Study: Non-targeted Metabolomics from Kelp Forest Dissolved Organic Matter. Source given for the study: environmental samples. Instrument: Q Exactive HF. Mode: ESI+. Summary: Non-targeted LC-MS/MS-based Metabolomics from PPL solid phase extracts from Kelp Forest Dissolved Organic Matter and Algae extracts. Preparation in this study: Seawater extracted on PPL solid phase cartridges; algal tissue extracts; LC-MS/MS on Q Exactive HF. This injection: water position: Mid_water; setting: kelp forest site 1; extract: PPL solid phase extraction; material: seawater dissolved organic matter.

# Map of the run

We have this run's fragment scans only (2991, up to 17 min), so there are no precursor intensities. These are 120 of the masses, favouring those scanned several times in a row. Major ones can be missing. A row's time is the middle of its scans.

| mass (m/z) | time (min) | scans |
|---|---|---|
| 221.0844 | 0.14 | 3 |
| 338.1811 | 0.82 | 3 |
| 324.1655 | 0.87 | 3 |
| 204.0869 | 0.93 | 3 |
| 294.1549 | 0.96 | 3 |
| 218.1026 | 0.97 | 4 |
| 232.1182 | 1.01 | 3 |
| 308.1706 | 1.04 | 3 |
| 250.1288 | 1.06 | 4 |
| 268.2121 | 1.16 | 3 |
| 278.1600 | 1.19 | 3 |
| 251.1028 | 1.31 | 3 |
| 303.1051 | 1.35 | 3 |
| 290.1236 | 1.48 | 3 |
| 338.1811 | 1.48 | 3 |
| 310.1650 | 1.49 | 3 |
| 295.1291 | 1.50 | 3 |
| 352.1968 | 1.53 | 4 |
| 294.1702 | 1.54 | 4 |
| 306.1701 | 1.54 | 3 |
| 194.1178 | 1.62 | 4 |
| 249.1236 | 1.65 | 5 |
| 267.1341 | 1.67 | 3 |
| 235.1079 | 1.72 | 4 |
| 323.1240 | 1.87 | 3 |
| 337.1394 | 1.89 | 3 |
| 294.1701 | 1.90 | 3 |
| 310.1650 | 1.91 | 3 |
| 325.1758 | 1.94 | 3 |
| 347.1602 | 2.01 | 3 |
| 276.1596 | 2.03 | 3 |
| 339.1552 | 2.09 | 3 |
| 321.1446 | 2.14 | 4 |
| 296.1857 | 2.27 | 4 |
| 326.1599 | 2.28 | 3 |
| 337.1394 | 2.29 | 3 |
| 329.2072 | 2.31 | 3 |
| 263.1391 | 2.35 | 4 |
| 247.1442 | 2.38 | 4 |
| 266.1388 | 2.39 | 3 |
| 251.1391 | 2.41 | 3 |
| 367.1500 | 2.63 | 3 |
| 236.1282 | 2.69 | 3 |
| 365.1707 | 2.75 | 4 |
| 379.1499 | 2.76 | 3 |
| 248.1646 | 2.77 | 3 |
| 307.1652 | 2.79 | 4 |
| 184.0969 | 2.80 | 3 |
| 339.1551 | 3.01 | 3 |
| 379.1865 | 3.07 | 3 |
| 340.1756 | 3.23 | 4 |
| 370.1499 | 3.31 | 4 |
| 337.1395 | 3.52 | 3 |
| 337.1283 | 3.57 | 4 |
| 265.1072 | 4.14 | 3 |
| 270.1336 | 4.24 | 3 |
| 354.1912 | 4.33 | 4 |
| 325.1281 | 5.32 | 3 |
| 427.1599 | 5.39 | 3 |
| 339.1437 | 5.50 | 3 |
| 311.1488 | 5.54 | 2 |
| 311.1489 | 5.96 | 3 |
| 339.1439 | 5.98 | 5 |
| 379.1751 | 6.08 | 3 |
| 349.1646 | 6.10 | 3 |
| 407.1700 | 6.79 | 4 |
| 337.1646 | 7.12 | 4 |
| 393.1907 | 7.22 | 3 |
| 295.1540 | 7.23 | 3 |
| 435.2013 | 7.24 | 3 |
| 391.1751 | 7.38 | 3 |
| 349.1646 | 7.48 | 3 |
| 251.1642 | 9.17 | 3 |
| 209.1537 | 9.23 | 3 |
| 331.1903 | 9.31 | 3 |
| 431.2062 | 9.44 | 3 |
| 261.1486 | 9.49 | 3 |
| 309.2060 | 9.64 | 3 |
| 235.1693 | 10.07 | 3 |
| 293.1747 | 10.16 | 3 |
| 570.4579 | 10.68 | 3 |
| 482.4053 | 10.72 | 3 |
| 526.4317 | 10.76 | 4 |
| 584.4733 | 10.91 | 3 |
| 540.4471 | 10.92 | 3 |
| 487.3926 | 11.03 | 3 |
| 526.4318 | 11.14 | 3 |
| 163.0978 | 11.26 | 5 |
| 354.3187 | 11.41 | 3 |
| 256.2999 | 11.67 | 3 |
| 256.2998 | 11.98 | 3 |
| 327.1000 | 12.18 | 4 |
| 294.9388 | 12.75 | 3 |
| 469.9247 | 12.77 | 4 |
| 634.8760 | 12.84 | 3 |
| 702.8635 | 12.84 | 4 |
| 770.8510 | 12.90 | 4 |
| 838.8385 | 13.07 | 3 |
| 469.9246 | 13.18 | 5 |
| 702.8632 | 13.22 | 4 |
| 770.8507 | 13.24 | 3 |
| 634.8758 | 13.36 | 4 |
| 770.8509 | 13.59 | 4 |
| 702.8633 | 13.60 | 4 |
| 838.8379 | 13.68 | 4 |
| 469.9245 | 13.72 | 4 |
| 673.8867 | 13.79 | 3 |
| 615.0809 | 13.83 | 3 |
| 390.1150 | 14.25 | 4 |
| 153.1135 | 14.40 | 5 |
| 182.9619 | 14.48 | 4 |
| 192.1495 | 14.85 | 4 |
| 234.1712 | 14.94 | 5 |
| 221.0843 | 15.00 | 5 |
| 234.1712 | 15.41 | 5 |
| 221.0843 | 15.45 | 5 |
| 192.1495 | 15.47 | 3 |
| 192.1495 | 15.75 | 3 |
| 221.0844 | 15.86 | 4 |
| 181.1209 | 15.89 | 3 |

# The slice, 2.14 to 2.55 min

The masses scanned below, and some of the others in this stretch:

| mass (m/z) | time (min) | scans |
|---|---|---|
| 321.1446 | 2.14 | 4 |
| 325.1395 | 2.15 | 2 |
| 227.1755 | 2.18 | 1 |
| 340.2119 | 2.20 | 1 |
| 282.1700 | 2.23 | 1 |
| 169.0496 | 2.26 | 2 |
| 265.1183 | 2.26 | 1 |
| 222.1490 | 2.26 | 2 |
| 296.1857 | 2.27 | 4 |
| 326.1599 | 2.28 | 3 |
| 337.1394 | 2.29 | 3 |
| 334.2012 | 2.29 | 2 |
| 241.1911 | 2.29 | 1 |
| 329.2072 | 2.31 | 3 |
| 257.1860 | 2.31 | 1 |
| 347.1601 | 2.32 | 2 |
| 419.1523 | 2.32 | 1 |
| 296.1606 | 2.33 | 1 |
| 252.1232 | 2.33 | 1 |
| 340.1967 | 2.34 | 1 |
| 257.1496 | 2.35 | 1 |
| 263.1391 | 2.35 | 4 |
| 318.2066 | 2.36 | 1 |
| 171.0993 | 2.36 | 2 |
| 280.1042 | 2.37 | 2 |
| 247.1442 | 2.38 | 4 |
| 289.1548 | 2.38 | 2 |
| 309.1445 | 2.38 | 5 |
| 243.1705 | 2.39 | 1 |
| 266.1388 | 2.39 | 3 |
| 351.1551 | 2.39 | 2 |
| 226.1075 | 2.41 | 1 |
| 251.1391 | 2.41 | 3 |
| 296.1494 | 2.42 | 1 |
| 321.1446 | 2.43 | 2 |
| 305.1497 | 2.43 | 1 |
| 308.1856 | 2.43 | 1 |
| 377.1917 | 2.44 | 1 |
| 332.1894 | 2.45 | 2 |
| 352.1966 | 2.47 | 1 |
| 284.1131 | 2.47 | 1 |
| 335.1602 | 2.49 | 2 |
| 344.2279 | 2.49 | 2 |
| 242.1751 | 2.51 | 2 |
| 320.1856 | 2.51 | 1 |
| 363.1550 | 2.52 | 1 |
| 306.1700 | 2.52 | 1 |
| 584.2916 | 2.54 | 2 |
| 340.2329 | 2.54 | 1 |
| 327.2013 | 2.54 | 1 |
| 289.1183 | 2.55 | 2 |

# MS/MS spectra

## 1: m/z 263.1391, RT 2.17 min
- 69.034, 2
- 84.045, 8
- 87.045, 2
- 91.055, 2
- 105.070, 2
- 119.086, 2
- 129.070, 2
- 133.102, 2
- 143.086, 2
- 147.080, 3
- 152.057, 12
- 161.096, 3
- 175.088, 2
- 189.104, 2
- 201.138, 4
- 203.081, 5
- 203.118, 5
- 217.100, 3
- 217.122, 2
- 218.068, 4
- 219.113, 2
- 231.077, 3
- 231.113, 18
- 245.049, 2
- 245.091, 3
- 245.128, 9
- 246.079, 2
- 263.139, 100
Ion C14H19N2O3+, likely [M+H]+ of C14H18N2O3; structure open.
Candidates for C14H18N2O3 [M+H]+, with the chance of each:
methyl 2-(1-nitrosopiperidin-2-yl)-2-phenylacetate, COC(=O)C(c1ccccc1)C1CCCCN1N=O 0.13
5-benzyl-3-(3-methoxypropyl)imidazolidine-2,4-dione, COCCCN1C(=O)NC(Cc2ccccc2)C1=O 0.04
something else 0.83
Peak assignments:
69.034 C4H5O+
84.045 C4H6NO+
87.045 C4H7O2+
91.055 C7H7+
105.070 C8H9+
119.086 C9H11+
129.070 C10H9+
133.102 C10H13+
143.086 C11H11+
147.080 C10H11O+
161.096 C11H13O+
175.088 C10H11N2O+
201.138 C13H17N2+
203.081 C11H11N2O2+
203.118 C12H15N2O+
219.113 C12H15N2O2+
231.113 C13H15N2O2+
263.139 precursor

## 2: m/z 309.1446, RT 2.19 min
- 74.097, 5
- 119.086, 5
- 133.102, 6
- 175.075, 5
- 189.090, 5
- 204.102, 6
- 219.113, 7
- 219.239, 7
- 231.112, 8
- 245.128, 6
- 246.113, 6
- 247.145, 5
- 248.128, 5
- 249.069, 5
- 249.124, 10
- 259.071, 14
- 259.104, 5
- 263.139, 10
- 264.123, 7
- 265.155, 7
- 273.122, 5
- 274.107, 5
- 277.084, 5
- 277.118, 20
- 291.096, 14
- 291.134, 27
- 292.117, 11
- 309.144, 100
Ion formula C15H21N2O5+; adduct and structure open.
Peak assignments:
74.097 C4H12N+
119.086 C9H11+
133.102 C10H13+
175.075 C11H11O2+
204.102 C12H14NO2+
219.113 C12H15N2O2+
245.128 C14H17N2O2+
246.113 C14H16NO3+
247.145 C14H19N2O2+
248.128 C14H18NO3+
249.124 C13H17N2O3+
263.139 C14H19N2O3+
264.123 C14H18NO4+
265.155 C14H21N2O3+
274.107 C15H16NO4+
277.118 C14H17N2O4+
309.144 precursor

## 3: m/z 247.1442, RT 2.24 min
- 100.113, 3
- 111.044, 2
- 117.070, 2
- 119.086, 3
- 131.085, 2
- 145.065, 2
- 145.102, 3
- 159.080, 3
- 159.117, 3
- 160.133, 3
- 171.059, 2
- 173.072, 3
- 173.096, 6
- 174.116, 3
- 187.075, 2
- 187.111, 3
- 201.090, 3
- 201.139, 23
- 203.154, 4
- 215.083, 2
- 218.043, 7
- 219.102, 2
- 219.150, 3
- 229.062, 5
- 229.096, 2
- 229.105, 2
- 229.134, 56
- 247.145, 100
Ion formula C14H19N2O2+; adduct and structure open. This scan alone may not settle the call.
Peak assignments:
100.113 C6H14N+
119.086 C9H11+
131.085 C10H11+
145.102 C11H13+
159.080 C11H11O+
159.117 C12H15+
173.072 C10H9N2O+
173.096 C12H13O+
201.139 C13H17N2+
203.154 C13H19N2+
219.150 C13H19N2O+
229.134 C14H17N2O+
247.145 precursor

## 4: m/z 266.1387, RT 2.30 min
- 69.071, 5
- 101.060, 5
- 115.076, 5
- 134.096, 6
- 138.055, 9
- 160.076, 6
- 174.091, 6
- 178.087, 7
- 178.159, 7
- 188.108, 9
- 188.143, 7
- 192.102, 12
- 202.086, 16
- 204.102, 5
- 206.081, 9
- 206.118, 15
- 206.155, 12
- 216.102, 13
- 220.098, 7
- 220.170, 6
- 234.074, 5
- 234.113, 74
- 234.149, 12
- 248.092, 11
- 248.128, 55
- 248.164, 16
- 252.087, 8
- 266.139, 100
Ion formula C14H20NO4+; adduct and structure open.
Peak assignments:
69.071 C5H9+
101.060 C5H9O2+
115.076 C6H11O2+
134.096 C9H12N+
138.055 C7H8NO2+
160.076 C10H10NO+
178.087 C10H12NO2+
178.159 C12H20N+
188.108 C12H14NO+
188.143 C13H18N+
192.102 C11H14NO2+
202.086 C12H12NO2+
204.102 C12H14NO2+
206.081 C11H12NO3+
206.118 C12H16NO2+
216.102 C13H14NO2+
220.098 C12H14NO3+
234.113 C13H16NO3+
248.128 C14H18NO3+
266.139 precursor

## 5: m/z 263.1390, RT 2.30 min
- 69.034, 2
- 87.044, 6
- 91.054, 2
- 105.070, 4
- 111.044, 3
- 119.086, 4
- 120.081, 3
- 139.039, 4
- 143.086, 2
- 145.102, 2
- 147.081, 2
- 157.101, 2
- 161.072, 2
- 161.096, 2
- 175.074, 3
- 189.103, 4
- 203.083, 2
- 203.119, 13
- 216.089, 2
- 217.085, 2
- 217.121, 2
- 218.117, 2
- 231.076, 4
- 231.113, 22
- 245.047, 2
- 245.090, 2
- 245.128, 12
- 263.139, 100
Ion formula C14H19N2O3+; adduct and structure open.
Peak assignments:
69.034 C4H5O+
87.044 C4H7O2+
91.054 C7H7+
105.070 C8H9+
111.044 C6H7O2+
119.086 C9H11+
120.081 C8H10N+
139.039 C7H7O3+
143.086 C11H11+
145.102 C11H13+
147.081 C10H11O+
157.101 C12H13+
161.072 C9H9N2O+
161.096 C11H13O+
189.103 C11H13N2O+
203.083 C11H11N2O2+
203.119 C12H15N2O+
231.113 C13H15N2O2+
263.139 precursor

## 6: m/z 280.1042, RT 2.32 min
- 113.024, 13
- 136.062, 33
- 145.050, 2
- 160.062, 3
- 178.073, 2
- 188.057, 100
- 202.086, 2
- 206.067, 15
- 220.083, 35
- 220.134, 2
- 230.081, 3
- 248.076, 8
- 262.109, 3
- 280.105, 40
Ion C11H14N5O4+, likely [M+H]+ of C11H13N5O4; structure open.
Candidates for C11H13N5O4 [M+H]+, with the chance of each:
COC(=O)CC(Nc1ncnc2nc[nH]c12)C(=O)OC (in silico) 0.17
something else 0.83
Peak assignments:
113.024 C5H5O3+
136.062 C5H6N5+
188.057 C8H6N5O+
206.067 C8H8N5O2+
220.083 C9H10N5O2+
280.105 precursor

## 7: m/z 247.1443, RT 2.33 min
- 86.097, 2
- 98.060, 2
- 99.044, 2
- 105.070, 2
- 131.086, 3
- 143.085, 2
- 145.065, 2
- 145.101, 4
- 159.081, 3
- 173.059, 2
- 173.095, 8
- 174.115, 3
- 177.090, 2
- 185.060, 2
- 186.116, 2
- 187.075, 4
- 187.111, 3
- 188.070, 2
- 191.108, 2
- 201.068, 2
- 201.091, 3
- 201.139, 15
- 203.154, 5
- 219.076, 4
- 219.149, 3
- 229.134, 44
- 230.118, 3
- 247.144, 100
Ion formula C14H19N2O2+; adduct and structure open.
Peak assignments:
86.097 C5H12N+
98.060 C5H8NO+
99.044 C5H7O2+
105.070 C8H9+
131.086 C10H11+
143.085 C11H11+
145.065 C10H9O+
145.101 C11H13+
159.081 C11H11O+
187.075 C12H11O2+
188.070 C11H10NO2+
191.108 C12H15O2+
201.091 C13H13O2+
201.139 C13H17N2+
203.154 C13H19N2+
219.149 C13H19N2O+
229.134 C14H17N2O+
230.118 C14H16NO2+
247.144 precursor

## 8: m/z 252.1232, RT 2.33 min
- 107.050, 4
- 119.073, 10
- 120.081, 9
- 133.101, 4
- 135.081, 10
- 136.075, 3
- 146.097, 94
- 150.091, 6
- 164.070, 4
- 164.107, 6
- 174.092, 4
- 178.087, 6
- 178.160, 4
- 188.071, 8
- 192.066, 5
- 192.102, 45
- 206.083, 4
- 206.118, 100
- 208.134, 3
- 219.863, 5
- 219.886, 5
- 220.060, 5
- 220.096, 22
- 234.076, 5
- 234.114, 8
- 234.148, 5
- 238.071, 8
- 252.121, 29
Ion C13H18NO4+, likely [M+H]+ of C13H17NO4; structure open.
Peak assignments:
120.081 C8H10N+
133.101 C10H13+
135.081 C9H11O+
146.097 C10H12N+
150.091 C9H12NO+
164.107 C10H14NO+
174.092 C11H12NO+
178.087 C10H12NO2+
188.071 C11H10NO2+
192.066 C10H10NO3+
192.102 C11H14NO2+
206.118 C12H16NO2+
234.114 C13H16NO3+
252.121 precursor

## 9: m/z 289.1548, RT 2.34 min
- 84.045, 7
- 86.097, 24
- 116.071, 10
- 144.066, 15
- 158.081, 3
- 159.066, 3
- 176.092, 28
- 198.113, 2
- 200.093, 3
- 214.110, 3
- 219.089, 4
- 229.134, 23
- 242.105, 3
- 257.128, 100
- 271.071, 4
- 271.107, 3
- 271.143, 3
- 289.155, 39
Best ion formula, uncertain: C16H21N2O3+. This ion alone may not settle the call.
Peak assignments:
84.045 C4H6NO+
86.097 C5H12N+
116.071 C5H10NO2+
144.066 C6H10NO3+
229.134 C14H17N2O+
257.128 C15H17N2O2+
289.155 precursor

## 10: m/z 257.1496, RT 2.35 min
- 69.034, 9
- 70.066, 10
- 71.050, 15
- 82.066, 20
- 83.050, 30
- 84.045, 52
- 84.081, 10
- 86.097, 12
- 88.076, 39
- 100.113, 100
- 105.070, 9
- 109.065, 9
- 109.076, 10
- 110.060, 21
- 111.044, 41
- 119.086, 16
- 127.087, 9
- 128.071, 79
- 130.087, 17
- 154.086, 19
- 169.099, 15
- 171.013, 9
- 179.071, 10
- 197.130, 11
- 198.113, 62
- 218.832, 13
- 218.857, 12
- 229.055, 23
Ion formula C12H21N2O4+; adduct and structure open.
Peak assignments:
69.034 C4H5O+
70.066 C4H8N+
71.050 C4H7O+
82.066 C5H8N+
83.050 C5H7O+
84.045 C4H6NO+
84.081 C5H10N+
86.097 C5H12N+
88.076 C4H10NO+
100.113 C6H14N+
105.070 C8H9+
109.065 C7H9O+
109.076 C6H9N2+
110.060 C6H8NO+
111.044 C6H7O2+
119.086 C9H11+
127.087 C6H11N2O+
128.071 C6H10NO2+
130.087 C6H12NO2+
154.086 C8H12NO2+
169.099 C8H13N2O2+
179.071 C10H11O3+
197.130 C10H17N2O2+
198.113 C10H16NO3+

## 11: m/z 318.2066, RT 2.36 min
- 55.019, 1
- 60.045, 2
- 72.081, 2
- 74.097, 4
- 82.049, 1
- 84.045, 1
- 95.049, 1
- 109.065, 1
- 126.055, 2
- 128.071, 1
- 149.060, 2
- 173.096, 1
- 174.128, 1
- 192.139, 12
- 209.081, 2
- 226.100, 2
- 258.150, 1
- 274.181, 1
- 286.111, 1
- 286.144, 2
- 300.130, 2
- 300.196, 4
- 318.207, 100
Ion formula C19H28NO3+; adduct and structure open.
Peak assignments:
55.019 C3H3O+
60.045 C2H6NO+
72.081 C4H10N+
74.097 C4H12N+
84.045 C4H6NO+
95.049 C6H7O+
109.065 C7H9O+
126.055 C6H8NO2+
128.071 C6H10NO2+
149.060 C9H9O2+
173.096 C12H13O+
174.128 C12H16N+
192.139 C12H18NO+
258.150 C16H20NO2+
274.181 C17H24NO2+
300.196 C19H26NO2+
318.207 precursor

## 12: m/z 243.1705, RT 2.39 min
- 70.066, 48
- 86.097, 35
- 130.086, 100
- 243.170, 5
Ion C12H23N2O3+, likely [M+H]+ of C12H22N2O3; structure open.
Peak assignments:
70.066 C4H8N+
86.097 C5H12N+
130.086 C6H12NO2+
243.170 precursor

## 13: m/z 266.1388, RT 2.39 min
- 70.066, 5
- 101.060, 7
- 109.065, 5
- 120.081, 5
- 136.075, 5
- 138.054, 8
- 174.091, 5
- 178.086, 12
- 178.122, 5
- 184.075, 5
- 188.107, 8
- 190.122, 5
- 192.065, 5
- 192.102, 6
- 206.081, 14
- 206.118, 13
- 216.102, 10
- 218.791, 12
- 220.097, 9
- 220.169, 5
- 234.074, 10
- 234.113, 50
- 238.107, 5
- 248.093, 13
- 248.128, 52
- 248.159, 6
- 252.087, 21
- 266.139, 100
Ion formula C14H20NO4+; adduct and structure open.
Peak assignments:
70.066 C4H8N+
101.060 C5H9O2+
109.065 C7H9O+
120.081 C8H10N+
136.075 C8H10NO+
138.054 C7H8NO2+
174.091 C11H12NO+
178.086 C10H12NO2+
184.075 C12H10NO+
188.107 C12H14NO+
192.065 C10H10NO3+
192.102 C11H14NO2+
206.081 C11H12NO3+
206.118 C12H16NO2+
216.102 C13H14NO2+
220.097 C12H14NO3+
234.113 C13H16NO3+
238.107 C12H16NO4+
248.128 C14H18NO3+
266.139 precursor

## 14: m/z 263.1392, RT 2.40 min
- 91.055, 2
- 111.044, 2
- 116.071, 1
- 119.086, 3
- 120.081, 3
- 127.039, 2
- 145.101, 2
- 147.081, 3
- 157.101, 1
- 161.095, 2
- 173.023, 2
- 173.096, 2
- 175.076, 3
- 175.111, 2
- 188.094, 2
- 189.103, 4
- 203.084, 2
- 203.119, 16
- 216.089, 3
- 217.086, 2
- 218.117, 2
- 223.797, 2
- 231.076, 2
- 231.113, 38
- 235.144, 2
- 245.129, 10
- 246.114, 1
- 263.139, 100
Ion formula C14H19N2O3+; adduct and structure open.
Peak assignments:
91.055 C7H7+
111.044 C6H7O2+
119.086 C9H11+
120.081 C8H10N+
127.039 C6H7O3+
145.101 C11H13+
147.081 C10H11O+
173.096 C12H13O+
175.076 C11H11O2+
189.103 C11H13N2O+
203.119 C12H15N2O+
217.086 C13H13O3+
231.113 C13H15N2O2+
235.144 C13H19N2O2+
245.129 C14H17N2O2+
263.139 precursor

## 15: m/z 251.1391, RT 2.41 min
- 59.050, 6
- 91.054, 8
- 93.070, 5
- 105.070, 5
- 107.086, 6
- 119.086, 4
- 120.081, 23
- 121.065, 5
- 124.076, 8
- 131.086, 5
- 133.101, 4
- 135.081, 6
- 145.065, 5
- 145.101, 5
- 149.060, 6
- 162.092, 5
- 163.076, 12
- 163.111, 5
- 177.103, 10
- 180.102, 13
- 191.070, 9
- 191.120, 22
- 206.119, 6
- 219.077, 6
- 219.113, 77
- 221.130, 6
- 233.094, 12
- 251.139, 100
Ion formula C13H19N2O3+; adduct and structure open.
Peak assignments:
59.050 C3H7O+
91.054 C7H7+
93.070 C7H9+
105.070 C8H9+
107.086 C8H11+
119.086 C9H11+
120.081 C8H10N+
121.065 C8H9O+
124.076 C7H10NO+
131.086 C10H11+
133.101 C10H13+
135.081 C9H11O+
145.065 C10H9O+
145.101 C11H13+
149.060 C9H9O2+
162.092 C10H12NO+
163.076 C10H11O2+
163.111 C11H15O+
177.103 C10H13N2O+
180.102 C10H14NO2+
191.070 C11H11O3+
206.119 C12H16NO2+
219.113 C12H15N2O2+
251.139 precursor

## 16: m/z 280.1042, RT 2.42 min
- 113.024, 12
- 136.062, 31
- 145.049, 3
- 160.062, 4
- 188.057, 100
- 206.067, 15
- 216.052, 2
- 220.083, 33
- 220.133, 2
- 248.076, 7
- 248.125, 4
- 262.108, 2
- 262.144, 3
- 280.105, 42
Ion C11H14N5O4+, likely [M+H]+ of C11H13N5O4; structure open.
Candidates for C11H13N5O4 [M+H]+, with the chance of each:
COC(=O)CC(Nc1ncnc2nc[nH]c12)C(=O)OC (in silico) 0.17
something else 0.83
Peak assignments:
113.024 C5H5O3+
136.062 C5H6N5+
188.057 C8H6N5O+
206.067 C8H8N5O2+
220.083 C9H10N5O2+
280.105 precursor

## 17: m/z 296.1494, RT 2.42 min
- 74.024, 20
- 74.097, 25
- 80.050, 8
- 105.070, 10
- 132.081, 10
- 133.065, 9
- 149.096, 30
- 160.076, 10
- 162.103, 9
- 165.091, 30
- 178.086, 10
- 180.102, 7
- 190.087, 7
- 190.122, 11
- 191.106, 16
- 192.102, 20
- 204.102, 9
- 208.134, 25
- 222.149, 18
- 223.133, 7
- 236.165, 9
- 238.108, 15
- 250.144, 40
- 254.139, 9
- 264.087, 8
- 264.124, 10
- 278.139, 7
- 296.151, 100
Ion C15H22NO5+, likely [M+H]+ of C15H21NO5; structure open.
Peak assignments:
74.024 C2H4NO2+
74.097 C4H12N+
80.050 C5H6N+
105.070 C8H9+
132.081 C9H10N+
133.065 C9H9O+
149.096 C10H13O+
160.076 C10H10NO+
165.091 C10H13O2+
178.086 C10H12NO2+
180.102 C10H14NO2+
190.087 C11H12NO2+
190.122 C12H16NO+
192.102 C11H14NO2+
204.102 C12H14NO2+
208.134 C12H18NO2+
222.149 C13H20NO2+
223.133 C13H19O3+
238.108 C12H16NO4+
250.144 C14H20NO3+
254.139 C13H20NO4+
264.124 C14H18NO4+
278.139 C15H20NO4+
296.151 precursor

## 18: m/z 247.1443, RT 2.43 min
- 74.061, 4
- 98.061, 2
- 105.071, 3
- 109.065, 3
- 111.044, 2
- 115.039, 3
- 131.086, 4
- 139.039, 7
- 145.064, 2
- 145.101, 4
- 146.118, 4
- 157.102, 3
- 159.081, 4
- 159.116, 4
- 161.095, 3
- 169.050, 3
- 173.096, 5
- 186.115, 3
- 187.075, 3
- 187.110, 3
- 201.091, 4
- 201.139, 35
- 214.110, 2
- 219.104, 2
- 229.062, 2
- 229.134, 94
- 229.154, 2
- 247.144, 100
Ion formula C14H19N2O2+; adduct and structure open.
Peak assignments:
131.086 C10H11+
159.081 C11H11O+
173.096 C12H13O+
201.091 C13H13O2+
201.139 C13H17N2+
229.134 C14H17N2O+
247.144 precursor

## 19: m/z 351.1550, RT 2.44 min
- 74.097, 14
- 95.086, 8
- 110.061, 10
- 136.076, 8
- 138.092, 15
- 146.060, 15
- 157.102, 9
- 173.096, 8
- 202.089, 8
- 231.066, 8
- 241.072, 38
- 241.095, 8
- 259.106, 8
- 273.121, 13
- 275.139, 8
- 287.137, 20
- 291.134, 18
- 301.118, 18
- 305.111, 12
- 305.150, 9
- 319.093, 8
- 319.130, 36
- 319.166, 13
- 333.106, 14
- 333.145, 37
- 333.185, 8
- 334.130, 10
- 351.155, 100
Best ion formula, uncertain: C17H23N2O6+.
Peak assignments:
74.097 C4H12N+
95.086 C7H11+
110.061 C6H8NO+
136.076 C8H10NO+
138.092 C8H12NO+
146.060 C9H8NO+
157.102 C12H13+
173.096 C12H13O+
231.066 C13H11O4+
241.072 C11H13O6+
241.095 C11H15NO5+•
259.106 C11H17NO6+•
273.121 C12H19NO6+•
275.139 C15H19N2O3+
287.137 C13H21NO6+•
301.118 C16H17N2O4+
305.150 C16H21N2O4+
319.130 C16H19N2O5+
333.145 C17H21N2O5+
334.130 C17H20NO6+
351.155 precursor

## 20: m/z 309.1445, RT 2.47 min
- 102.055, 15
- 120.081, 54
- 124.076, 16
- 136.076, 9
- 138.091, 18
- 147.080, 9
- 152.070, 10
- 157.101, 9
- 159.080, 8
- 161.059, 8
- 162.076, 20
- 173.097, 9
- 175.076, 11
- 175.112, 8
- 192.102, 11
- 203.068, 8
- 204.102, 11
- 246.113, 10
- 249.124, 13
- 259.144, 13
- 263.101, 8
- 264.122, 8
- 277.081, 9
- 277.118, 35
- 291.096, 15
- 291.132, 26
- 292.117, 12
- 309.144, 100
Ion C15H21N2O5+, likely [M+H]+ of C15H20N2O5; structure open.
Candidates for C15H20N2O5 [M+H]+, with the chance of each:
CC(NCCC(=O)NC(Cc1ccccc1)C(=O)O)C(=O)O (in silico) 0.04
COC(=O)CC(N)C(=O)NC(Cc1ccccc1)C(=O)OC 0.03
NC(Cc1ccccc1)C(=O)NC(CCCC(=O)O)C(=O)O (in silico) 0.03
something else 0.90
Peak assignments:
102.055 C4H8NO2+
120.081 C8H10N+
124.076 C7H10NO+
136.076 C8H10NO+
138.091 C8H12NO+
147.080 C10H11O+
152.070 C8H10NO2+
157.101 C12H13+
162.076 C6H12NO4+
173.097 C12H13O+
175.076 C11H11O2+
175.112 C12H15O+
192.102 C11H14NO2+
204.102 C12H14NO2+
246.113 C14H16NO3+
249.124 C13H17N2O3+
277.118 C14H17N2O4+
309.144 precursor

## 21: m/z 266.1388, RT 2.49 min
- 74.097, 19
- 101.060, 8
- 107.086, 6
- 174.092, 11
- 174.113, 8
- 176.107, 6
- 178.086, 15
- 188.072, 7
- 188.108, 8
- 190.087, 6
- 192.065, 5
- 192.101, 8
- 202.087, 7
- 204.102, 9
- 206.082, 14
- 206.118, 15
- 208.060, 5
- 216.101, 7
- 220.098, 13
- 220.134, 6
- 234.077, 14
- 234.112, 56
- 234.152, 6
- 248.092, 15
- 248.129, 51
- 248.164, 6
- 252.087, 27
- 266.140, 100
Ion formula C14H20NO4+; adduct and structure open.
Peak assignments:
74.097 C4H12N+
101.060 C5H9O2+
107.086 C8H11+
174.092 C11H12NO+
174.113 C8H16NO3+
176.107 C11H14NO+
178.086 C10H12NO2+
188.072 C11H10NO2+
188.108 C12H14NO+
190.087 C11H12NO2+
192.065 C10H10NO3+
202.087 C12H12NO2+
204.102 C12H14NO2+
206.082 C11H12NO3+
206.118 C12H16NO2+
220.098 C12H14NO3+
220.134 C13H18NO2+
234.112 C13H16NO3+
248.129 C14H18NO3+
266.140 precursor

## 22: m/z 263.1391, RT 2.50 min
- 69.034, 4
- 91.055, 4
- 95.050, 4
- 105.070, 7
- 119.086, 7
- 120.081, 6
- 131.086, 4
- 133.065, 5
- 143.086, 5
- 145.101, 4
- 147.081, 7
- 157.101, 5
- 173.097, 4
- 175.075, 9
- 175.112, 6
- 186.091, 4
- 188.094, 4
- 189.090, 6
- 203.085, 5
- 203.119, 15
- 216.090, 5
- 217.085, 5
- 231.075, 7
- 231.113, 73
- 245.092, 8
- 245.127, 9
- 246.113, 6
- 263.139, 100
Ion formula C14H19N2O3+; adduct and structure open.
Peak assignments:
69.034 C4H5O+
91.055 C7H7+
95.050 C6H7O+
105.070 C8H9+
119.086 C9H11+
120.081 C8H10N+
131.086 C10H11+
133.065 C9H9O+
143.086 C11H11+
145.101 C11H13+
147.081 C10H11O+
157.101 C12H13+
173.097 C12H13O+
175.075 C11H11O2+
175.112 C12H15O+
186.091 C12H12NO+
203.119 C12H15N2O+
231.113 C13H15N2O2+
246.113 C14H16NO3+
263.139 precursor

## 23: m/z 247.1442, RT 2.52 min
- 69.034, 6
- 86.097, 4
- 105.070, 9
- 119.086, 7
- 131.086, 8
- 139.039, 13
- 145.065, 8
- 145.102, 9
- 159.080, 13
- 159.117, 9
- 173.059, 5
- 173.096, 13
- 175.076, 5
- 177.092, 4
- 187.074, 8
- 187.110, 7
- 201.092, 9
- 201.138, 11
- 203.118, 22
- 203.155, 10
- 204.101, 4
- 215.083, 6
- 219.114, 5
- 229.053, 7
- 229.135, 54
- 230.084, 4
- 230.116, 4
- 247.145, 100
Ion formula C14H19N2O2+; adduct and structure open.
Peak assignments:
69.034 C4H5O+
86.097 C5H12N+
105.070 C8H9+
119.086 C9H11+
131.086 C10H11+
145.065 C10H9O+
145.102 C11H13+
159.080 C11H11O+
159.117 C12H15+
173.096 C12H13O+
175.076 C11H11O2+
177.092 C11H13O2+
201.092 C13H13O2+
201.138 C13H17N2+
203.118 C12H15N2O+
203.155 C13H19N2+
219.114 C12H15N2O2+
229.135 C14H17N2O+
247.145 precursor

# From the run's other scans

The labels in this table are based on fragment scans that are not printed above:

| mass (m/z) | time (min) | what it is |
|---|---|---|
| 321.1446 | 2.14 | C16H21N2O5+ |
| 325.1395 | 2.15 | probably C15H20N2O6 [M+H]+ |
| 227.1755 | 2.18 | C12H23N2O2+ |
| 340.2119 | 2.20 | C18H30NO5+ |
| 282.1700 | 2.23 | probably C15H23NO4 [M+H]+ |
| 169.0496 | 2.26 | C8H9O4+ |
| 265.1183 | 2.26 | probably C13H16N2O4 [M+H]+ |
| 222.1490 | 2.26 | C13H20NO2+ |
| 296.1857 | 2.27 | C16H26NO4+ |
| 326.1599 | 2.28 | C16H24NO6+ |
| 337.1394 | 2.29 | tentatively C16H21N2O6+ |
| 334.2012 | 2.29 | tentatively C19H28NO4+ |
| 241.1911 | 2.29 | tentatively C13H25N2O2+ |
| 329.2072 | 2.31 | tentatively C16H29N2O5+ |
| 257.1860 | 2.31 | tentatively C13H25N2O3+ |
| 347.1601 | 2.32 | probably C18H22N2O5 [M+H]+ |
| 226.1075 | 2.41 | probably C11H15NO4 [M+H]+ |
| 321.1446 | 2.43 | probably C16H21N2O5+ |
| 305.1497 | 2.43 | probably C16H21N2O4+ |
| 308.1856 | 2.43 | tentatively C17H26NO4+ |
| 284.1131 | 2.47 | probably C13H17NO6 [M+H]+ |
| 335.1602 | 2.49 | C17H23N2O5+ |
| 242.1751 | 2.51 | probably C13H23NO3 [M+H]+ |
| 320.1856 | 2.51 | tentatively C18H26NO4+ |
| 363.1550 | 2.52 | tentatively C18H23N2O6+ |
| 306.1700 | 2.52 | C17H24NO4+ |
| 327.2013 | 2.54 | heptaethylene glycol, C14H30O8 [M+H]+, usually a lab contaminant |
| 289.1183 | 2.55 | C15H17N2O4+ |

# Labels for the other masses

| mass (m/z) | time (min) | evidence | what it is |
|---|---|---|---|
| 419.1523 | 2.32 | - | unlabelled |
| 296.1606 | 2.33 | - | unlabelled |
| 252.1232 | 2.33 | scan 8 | probably C13H17NO4 [M+H]+ |
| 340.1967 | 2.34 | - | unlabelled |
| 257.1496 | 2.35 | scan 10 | C12H21N2O4+ |
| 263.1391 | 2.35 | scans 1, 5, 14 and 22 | probably C14H18N2O3 [M+H]+ |
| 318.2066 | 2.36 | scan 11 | C19H28NO3+ |
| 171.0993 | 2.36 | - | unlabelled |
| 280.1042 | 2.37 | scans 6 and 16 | probably C11H13N5O4 [M+H]+ |
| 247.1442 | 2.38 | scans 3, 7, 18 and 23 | probably C14H19N2O2+ |
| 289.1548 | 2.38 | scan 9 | tentatively C16H21N2O3+ |
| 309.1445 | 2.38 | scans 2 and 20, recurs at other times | probably C15H20N2O5 [M+H]+ (perhaps background, or a peak's tail) |
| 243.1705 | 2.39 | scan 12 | probably C12H22N2O3 [M+H]+ |
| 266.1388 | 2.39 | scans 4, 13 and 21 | C14H20NO4+ |
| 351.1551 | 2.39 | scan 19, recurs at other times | tentatively C17H23N2O6+ (perhaps background, or a peak's tail) |
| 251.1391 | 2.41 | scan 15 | C13H19N2O3+ |
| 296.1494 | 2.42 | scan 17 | probably C15H21NO5 [M+H]+ |
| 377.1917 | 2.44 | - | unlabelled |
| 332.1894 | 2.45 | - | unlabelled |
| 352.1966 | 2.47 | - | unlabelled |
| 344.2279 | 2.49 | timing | probably [M+NH4]+ of the molecule that gives 327.2013 (heptaethylene glycol), usually a lab contaminant |
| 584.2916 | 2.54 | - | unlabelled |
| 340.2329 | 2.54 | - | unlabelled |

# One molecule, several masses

- At 2.54 min, 2 masses probably come from one molecule, heptaethylene glycol (C14H30O8), usually a lab contaminant: 327.2013 [M+H]+ and 344.2279 [M+NH4]+.